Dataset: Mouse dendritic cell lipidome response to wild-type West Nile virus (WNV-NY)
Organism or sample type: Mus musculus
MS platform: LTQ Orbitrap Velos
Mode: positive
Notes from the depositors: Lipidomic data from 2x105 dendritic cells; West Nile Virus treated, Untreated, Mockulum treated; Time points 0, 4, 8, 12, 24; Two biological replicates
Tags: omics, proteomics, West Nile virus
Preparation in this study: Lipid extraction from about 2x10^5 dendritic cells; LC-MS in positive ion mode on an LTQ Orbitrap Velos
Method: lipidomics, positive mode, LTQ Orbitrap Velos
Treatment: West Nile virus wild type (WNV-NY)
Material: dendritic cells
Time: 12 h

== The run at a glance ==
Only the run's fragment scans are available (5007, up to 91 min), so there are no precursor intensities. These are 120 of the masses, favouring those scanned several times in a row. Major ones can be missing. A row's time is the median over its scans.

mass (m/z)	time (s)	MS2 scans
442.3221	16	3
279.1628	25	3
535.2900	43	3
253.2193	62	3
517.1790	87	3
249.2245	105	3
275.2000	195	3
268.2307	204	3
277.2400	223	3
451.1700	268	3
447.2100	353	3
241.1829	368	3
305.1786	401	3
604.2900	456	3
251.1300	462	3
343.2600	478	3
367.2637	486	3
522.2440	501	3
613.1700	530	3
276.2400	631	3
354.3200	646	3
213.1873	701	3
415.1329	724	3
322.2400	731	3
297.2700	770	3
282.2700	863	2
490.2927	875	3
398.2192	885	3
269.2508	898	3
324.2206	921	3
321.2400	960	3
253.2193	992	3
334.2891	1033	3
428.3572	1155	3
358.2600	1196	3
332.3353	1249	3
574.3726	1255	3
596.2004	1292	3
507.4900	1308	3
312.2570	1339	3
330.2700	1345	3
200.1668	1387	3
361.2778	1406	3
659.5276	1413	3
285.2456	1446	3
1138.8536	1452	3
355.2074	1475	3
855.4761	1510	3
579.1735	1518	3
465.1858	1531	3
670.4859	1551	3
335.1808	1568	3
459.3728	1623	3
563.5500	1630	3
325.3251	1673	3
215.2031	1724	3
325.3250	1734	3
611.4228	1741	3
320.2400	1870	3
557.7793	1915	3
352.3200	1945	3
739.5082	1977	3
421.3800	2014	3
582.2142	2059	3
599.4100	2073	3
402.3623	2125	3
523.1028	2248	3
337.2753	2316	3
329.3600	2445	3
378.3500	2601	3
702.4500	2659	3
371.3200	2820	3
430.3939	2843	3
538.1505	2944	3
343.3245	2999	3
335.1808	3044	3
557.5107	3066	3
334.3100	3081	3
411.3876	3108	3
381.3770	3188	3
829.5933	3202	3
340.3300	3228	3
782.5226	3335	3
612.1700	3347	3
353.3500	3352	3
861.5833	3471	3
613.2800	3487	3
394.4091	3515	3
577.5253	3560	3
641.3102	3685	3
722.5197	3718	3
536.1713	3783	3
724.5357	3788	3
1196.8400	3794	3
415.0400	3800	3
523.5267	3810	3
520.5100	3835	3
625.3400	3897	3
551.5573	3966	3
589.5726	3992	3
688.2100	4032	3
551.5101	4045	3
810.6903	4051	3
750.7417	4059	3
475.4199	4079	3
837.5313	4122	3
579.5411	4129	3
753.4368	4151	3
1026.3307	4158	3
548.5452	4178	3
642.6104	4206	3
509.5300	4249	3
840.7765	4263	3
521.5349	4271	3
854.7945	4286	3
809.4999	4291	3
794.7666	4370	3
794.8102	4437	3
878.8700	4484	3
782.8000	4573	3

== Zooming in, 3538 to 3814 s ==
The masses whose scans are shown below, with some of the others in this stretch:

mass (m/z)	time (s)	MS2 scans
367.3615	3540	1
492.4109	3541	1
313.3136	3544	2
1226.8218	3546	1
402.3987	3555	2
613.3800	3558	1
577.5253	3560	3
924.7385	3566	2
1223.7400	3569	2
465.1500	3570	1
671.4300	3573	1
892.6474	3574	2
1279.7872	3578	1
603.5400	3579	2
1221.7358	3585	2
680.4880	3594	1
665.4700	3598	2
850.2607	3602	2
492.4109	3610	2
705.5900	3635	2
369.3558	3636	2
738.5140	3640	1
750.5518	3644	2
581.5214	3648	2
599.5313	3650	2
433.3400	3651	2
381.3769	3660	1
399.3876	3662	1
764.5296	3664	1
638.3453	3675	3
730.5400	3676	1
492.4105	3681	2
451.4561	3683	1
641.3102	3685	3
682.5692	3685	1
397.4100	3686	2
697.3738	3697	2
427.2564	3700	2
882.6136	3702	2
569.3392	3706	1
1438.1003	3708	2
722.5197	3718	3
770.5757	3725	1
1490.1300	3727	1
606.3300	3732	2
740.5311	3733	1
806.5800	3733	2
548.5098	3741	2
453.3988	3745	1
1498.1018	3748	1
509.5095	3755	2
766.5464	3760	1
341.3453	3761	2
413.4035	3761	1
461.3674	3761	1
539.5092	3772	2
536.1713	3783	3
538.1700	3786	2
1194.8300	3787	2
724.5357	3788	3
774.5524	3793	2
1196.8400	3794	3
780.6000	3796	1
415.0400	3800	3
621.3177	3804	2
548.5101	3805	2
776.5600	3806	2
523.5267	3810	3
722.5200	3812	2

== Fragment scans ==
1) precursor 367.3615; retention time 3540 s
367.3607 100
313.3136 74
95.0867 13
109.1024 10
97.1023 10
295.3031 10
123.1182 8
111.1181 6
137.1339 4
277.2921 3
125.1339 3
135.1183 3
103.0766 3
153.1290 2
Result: Ion formula C24H47O2+; adduct and structure open. (p = 0.92). Likely class: Fatty Acyls.
Assigned peaks:
  95.0867 C7H11+
  97.1023 C7H13+
  109.1024 C8H13+
  111.1181 C8H15+
  123.1182 C9H15+
  137.1339 C10H17+
  295.3031 C20H39O+ loss of C4H8O
  313.3136 C20H41O2+ loss of C4H6
  367.3607 C24H47O2+ precursor

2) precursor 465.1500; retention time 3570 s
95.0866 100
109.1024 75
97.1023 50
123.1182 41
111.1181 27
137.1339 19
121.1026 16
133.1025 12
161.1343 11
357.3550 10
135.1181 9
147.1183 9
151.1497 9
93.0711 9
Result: By mass alone: 111.1181 C8H15+, 97.1023 C7H13+. No confident formula. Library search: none.

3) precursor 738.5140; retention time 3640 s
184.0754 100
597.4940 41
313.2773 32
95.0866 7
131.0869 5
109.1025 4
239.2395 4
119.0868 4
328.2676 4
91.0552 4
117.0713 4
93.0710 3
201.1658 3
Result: Ion formula C41H73NO8P+; adduct and structure open. (p = 1.00). Likely class: Glycerophospholipids.
Assigned peaks:
  95.0866 C7H11+
  109.1025 C8H13+
  119.0868 C9H11+
  131.0869 C10H11+
  184.0754 C5H15NO4P+
  239.2395 C16H31O+
  313.2773 C19H37O3+
  597.4940 C39H65O4+

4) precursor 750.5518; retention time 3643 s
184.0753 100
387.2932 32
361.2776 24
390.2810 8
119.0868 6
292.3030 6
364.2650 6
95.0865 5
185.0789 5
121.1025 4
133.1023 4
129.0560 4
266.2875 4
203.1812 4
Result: Level 4: C43H77NO7P+.
Assigned peaks:
  95.0865 C7H11+
  119.0868 C9H11+
  121.1025 C9H13+
  133.1023 C10H13+
  184.0753 C5H15NO4P+
  292.3030 C20H38N+
  361.2776 C23H37O3+
  387.2932 C25H39O3+

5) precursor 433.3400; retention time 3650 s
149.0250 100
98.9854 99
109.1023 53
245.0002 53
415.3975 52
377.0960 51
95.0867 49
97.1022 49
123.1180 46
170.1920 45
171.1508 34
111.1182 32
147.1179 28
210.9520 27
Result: By mass alone: 170.1920 C11H24N+, 111.1182 C8H15+, 97.1022 C7H13+. No confident formula. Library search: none.

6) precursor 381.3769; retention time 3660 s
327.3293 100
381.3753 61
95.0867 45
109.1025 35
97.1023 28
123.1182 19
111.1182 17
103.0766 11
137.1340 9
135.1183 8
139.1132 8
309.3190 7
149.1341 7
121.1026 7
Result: Ion formula C25H49O2+; adduct and structure open. (p = 0.93). Likely class: Fatty Acyls.
Structure candidates for C25H50O3 [M+H-H2O]+, most likely first:
  2-hydroxybutyl henicosanoate, CCCCCCCCCCCCCCCCCCCCC(=O)OCC(O)CC 9%
  something else 91%
Assigned peaks:
  95.0867 C7H11+
  97.1023 C7H13+
  103.0766 C5H11O2+
  109.1025 C8H13+
  111.1182 C8H15+
  121.1026 C9H13+
  123.1182 C9H15+
  135.1183 C10H15+
  137.1340 C10H17+
  139.1132 C9H15O+
  149.1341 C11H17+
  309.3190 C21H41O+ loss of C4H8O
  327.3293 C21H43O2+ loss of C4H6
  381.3753 C25H49O2+ precursor

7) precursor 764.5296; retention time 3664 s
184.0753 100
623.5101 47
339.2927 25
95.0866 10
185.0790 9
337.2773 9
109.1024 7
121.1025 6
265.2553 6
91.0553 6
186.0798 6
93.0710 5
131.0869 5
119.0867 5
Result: Ion formula C43H75NO8P+; adduct and structure open. (p = 0.99). Likely class: Glycerophospholipids.
Assigned peaks:
  91.0553 C7H7+
  93.0710 C7H9+
  95.0866 C7H11+
  109.1024 C8H13+
  119.0867 C9H11+
  121.1025 C9H13+
  131.0869 C10H11+
  184.0753 C5H15NO4P+
  265.2553 C18H33O+
  337.2773 C21H37O3+
  339.2927 C21H39O3+
  623.5101 C41H67O4+

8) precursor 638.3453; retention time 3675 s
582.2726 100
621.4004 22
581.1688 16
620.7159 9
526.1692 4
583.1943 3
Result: Ion formula probably C33H54NO7P2+. Another ion of the same compound would help confirm this.

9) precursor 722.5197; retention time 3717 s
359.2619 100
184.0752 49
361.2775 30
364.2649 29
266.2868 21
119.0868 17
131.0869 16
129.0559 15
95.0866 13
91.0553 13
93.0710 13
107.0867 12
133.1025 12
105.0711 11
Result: Ion formula C41H73NO7P+; adduct and structure open. (p = 1.00). Likely class: Glycerophospholipids.
Assigned peaks:
  91.0553 C7H7+
  93.0710 C7H9+
  95.0866 C7H11+
  105.0711 C8H9+
  107.0867 C8H11+
  119.0868 C9H11+
  129.0559 C6H9O3+
  131.0869 C10H11+
  133.1025 C10H13+
  184.0752 C5H15NO4P+
  266.2868 C18H36N+
  359.2619 C23H35O3+
  361.2775 C23H37O3+

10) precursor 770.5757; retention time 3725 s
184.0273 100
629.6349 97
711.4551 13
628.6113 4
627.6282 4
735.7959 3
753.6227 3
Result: Ion formula probably C43H81NO8P+.

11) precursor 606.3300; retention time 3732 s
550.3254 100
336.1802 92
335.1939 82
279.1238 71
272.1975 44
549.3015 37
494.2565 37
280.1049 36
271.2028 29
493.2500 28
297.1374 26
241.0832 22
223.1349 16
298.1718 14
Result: Ion formula probably C33H51O6P2+. The selected precursor is its M+1 isotope peak. (p = 0.54)

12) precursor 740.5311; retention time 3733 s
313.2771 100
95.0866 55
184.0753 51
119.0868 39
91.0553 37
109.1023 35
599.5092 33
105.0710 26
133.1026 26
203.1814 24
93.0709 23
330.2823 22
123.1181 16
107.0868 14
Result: Ion formula C41H75NO8P+; adduct and structure open. (p = 1.00). Likely class: Glycerophospholipids.
Assigned peaks:
  91.0553 C7H7+
  93.0709 C7H9+
  95.0866 C7H11+
  105.0710 C8H9+
  107.0868 C8H11+
  109.1023 C8H13+
  119.0868 C9H11+
  123.1181 C9H15+
  133.1026 C10H13+
  184.0753 C5H15NO4P+
  203.1814 C15H23+
  313.2771 C19H37O3+
  330.2823 C22H36NO+
  599.5092 C39H67O4+

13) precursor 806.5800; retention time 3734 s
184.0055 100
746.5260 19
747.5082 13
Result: A weak lead: PC 38:6, C46H80NO8P, [M+H]+. This scan alone may not settle the call. (p = 0.64).
Assigned peaks:
  746.5260 C43H73NO7P+ loss of C3H8O
  747.5082 C43H72O8P+ loss of C3H9N

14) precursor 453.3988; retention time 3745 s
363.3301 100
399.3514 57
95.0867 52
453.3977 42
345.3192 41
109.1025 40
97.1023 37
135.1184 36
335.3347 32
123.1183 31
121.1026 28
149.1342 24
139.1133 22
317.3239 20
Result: Ion formula C28H53O4+; adduct and structure open. (p = 0.90).
Assigned peaks:
  95.0867 C7H11+
  97.1023 C7H13+
  109.1025 C8H13+
  121.1026 C9H13+
  123.1183 C9H15+
  135.1184 C10H15+
  139.1133 C9H15O+
  149.1342 C11H17+
  317.3239 C23H41+
  335.3347 C23H43O+
  363.3301 C24H43O2+ loss of C4H10O2
  399.3514 C24H47O4+ loss of C4H6
  453.3977 C28H53O4+ precursor

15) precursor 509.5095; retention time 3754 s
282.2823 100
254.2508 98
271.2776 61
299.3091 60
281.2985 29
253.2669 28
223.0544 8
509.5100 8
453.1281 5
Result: Likely formula C32H64N2O2 ([M+H]+, ion C32H65N2O2+). (p = 0.91). Likely class: Fatty Acyls.
Structure candidates for C32H64N2O2 [M+H]+, most likely first:
  N-[2-(tetradecanoylamino)ethyl]hexadecanamide, CCCCCCCCCCCCCCCC(=O)NCCNC(=O)CCCCCCCCCCCCC 50%
  something else 50%
Assigned peaks:
  253.2669 C16H33N2+
  254.2508 C16H32NO+
  271.2776 C16H35N2O+
  281.2985 C18H37N2+
  282.2823 C18H36NO+
  299.3091 C18H39N2O+
  509.5100 C32H65N2O2+ precursor

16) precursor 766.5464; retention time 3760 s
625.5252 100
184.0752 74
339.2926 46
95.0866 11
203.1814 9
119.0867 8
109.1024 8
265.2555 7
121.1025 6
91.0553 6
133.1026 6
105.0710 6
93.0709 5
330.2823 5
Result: Ion formula C43H77NO8P+; adduct and structure open. (p = 1.00). Likely class: Glycerophospholipids.
Assigned peaks:
  91.0553 C7H7+
  93.0709 C7H9+
  95.0866 C7H11+
  105.0710 C8H9+
  109.1024 C8H13+
  119.0867 C9H11+
  121.1025 C9H13+
  133.1026 C10H13+
  184.0752 C5H15NO4P+
  203.1814 C15H23+
  265.2555 C18H33O+
  330.2823 C22H36NO+
  339.2926 C21H39O3+
  625.5252 C41H69O4+

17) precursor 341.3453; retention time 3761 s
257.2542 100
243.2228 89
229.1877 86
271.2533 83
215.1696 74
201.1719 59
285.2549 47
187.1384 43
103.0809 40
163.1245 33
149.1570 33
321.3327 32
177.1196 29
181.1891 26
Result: Ion formula C22H45O2+; adduct and structure open. This scan alone may not settle the call. Much of the strong signal is not assigned to this ion.

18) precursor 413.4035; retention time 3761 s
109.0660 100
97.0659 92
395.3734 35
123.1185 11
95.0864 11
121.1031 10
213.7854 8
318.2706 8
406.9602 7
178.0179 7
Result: Likely formula C26H52O3 ([M+H]+, ion C26H53O3+). This scan alone may not settle the call. (p = 0.73).
Assigned peaks:
  95.0864 C7H11+
  97.0659 C6H9O+
  109.0660 C7H9O+
  121.1031 C9H13+
  123.1185 C9H15+

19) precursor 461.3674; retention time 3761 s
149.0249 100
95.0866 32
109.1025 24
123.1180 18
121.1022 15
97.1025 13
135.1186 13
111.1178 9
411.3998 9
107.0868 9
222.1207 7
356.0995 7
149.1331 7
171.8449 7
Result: Likely formula C29H48O4 ([M+H]+, ion C29H49O4+). (p = 0.70).
Assigned peaks:
  95.0866 C7H11+
  97.1025 C7H13+
  107.0868 C8H11+
  109.1025 C8H13+
  111.1178 C8H15+
  121.1022 C9H13+
  123.1180 C9H15+
  135.1186 C10H15+
  149.0249 C8H5O3+
  149.1331 C11H17+

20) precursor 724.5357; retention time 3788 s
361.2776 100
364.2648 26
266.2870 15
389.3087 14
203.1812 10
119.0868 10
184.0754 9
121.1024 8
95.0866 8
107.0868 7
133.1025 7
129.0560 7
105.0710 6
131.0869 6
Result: Ion formula C41H75NO7P+; adduct and structure open. (p = 1.00). Likely class: Glycerophospholipids.
Assigned peaks:
  95.0866 C7H11+
  105.0710 C8H9+
  107.0868 C8H11+
  119.0868 C9H11+
  121.1024 C9H13+
  129.0560 C6H9O3+
  131.0869 C10H11+
  133.1025 C10H13+
  184.0754 C5H15NO4P+
  203.1812 C15H23+
  266.2870 C18H36N+
  361.2776 C23H37O3+
  389.3087 C25H41O3+

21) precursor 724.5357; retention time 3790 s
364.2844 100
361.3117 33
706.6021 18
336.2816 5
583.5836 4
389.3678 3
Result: Ion formula probably C41H75NO7P+. This scan alone may not settle the call.

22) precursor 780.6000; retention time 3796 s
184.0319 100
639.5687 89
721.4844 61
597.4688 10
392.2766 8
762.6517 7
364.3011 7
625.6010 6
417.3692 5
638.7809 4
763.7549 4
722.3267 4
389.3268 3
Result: Ion formula probably C45H83NO7P+. (p = 0.58).
Assigned peaks:
  597.4688 C35H66O5P+
  625.6010 C43H77O2+

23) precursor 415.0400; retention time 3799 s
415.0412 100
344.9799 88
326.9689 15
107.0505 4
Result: Reads as inorganic or metal-containing ion. (p = 0.80)

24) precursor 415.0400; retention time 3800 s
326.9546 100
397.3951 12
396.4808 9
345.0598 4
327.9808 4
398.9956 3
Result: Reads as inorganic or metal-containing ion. This scan alone may not settle the call. (p = 0.78)

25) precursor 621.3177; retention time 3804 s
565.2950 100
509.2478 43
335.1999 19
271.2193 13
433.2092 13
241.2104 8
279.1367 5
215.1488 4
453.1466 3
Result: Likely formula C33H50O7P2 ([M+H]+, ion C33H51O7P2+). (p = 0.89). Likely class: Benzene and substituted derivatives. This scan alone may not settle the call.
Structure candidates for C33H50O7P2 [M+H]+, most likely first:
  CC(C)(C)c1ccc(OP2OCC3(CO2)COP(=O)(Oc2ccc(C(C)(C)C)cc2C(C)(C)C)OC3)c(C(C)(C)C)c1 29%
  CC(C)(C)c1ccc(OP2(=O)OCC3(CO2)COP(=O)(c2ccc(C(C)(C)C)cc2C(C)(C)C)OC3)c(C(C)(C)C)c1 (in silico) 3%
  something else 68%
Assigned peaks:
  433.2092 C24H35O3P2+
  565.2950 C30H47O6P2+ loss of C3H4O

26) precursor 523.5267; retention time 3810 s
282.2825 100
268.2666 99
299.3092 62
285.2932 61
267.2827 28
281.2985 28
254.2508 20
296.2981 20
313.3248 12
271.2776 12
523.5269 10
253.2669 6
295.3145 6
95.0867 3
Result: Ion formula probably C33H67N2O2+. This scan alone may not settle the call. (p = 0.70).
Structure candidates for C33H66N2O2 [M+H]+, most likely first:
  N-[(hexadecanoylamino)methyl]hexadecanamide, CCCCCCCCCCCCCCCC(=O)NCNC(=O)CCCCCCCCCCCCCCC 7%
  CCCCCCCCCCCCCCCC(=O)NCCNC(=O)CCCCCCCCCCCCCC (in silico) 5%
  something else 88%
Assigned peaks:
  253.2669 C16H33N2+
  254.2508 C16H32NO+
  267.2827 C17H35N2+
  268.2666 C17H34NO+
  271.2776 C16H35N2O+
  281.2985 C18H37N2+
  282.2825 C18H36NO+
  285.2932 C17H37N2O+
  295.3145 C19H39N2+
  296.2981 C19H38NO+
  299.3092 C18H39N2O+
  313.3248 C19H41N2O+
  523.5269 C33H67N2O2+ precursor

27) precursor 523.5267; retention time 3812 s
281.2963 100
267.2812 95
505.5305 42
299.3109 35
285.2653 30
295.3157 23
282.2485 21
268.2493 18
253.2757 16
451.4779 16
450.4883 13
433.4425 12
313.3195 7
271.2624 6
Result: Ion formula probably C33H67N2O2+. This scan alone may not settle the call. (p = 0.58).
Structure candidates for C33H66N2O2 [M+H]+, most likely first:
  N-[(hexadecanoylamino)methyl]hexadecanamide, CCCCCCCCCCCCCCCC(=O)NCNC(=O)CCCCCCCCCCCCCCC 6%
  CCCCCCCCCCCCCCCC(=O)NCCNC(=O)CCCCCCCCCCCCCC (in silico) 4%
  something else 90%
Assigned peaks:
  267.2812 C17H35N2+
  281.2963 C18H37N2+
  282.2485 C17H32NO2+
  295.3157 C19H39N2+
  299.3109 C18H39N2O+
  433.4425 C30H57O+ loss of C3H10N2O

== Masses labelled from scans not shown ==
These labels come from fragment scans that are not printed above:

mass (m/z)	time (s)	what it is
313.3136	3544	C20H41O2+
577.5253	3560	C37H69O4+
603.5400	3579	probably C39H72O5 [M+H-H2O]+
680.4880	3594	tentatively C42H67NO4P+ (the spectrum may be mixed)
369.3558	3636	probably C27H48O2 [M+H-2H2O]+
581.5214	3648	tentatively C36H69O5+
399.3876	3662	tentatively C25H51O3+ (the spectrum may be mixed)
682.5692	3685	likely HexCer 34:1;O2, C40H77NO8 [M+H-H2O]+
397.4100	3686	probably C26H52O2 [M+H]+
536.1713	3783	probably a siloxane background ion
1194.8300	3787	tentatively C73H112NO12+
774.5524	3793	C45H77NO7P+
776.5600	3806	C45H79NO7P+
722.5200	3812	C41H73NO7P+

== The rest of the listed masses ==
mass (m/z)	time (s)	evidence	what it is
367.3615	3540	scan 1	C24H47O2+
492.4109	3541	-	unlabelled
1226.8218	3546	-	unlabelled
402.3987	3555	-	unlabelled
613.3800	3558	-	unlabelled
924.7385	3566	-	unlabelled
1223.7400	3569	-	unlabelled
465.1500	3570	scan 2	unlabelled
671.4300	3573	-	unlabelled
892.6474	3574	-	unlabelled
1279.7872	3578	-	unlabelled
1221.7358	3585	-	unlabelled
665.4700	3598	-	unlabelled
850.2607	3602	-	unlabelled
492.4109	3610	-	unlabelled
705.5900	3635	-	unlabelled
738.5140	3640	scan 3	C41H73NO8P+
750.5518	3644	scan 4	C43H77NO7P+
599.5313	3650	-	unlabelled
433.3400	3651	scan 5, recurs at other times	unlabelled (perhaps background, or a peak's tail)
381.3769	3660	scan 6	C25H49O2+
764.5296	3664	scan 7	C43H75NO8P+
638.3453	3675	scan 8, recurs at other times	tentatively C33H54NO7P2+ (perhaps background, or a peak's tail)
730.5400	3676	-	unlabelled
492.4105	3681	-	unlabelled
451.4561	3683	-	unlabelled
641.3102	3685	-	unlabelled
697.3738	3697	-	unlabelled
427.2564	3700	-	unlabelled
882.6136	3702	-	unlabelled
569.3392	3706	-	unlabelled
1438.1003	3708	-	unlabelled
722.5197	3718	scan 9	C41H73NO7P+
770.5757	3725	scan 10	tentatively C43H81NO8P+
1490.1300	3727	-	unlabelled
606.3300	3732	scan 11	perhaps an isotope peak of C33H51O6P2+
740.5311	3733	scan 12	C41H75NO8P+
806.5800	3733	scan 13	tentatively PC 38:6, C46H80NO8P [M+H]+
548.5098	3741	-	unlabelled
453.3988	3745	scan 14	C28H53O4+
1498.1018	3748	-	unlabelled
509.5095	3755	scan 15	probably C32H64N2O2 [M+H]+
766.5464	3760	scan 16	C43H77NO8P+
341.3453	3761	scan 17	probably C22H45O2+ (the spectrum may be mixed)
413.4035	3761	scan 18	probably C26H52O3 [M+H]+
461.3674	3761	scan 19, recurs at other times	probably C29H48O4 [M+H]+ (perhaps background, or a peak's tail)
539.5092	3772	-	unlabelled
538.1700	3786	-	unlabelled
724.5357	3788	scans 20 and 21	C41H75NO7P+
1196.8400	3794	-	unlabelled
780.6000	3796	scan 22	tentatively C45H83NO7P+
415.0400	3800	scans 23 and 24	probably an inorganic or metal-containing ion
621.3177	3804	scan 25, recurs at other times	probably C33H50O7P2 [M+H]+ (perhaps background, or a peak's tail)
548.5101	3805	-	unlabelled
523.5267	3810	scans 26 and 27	tentatively C33H67N2O2+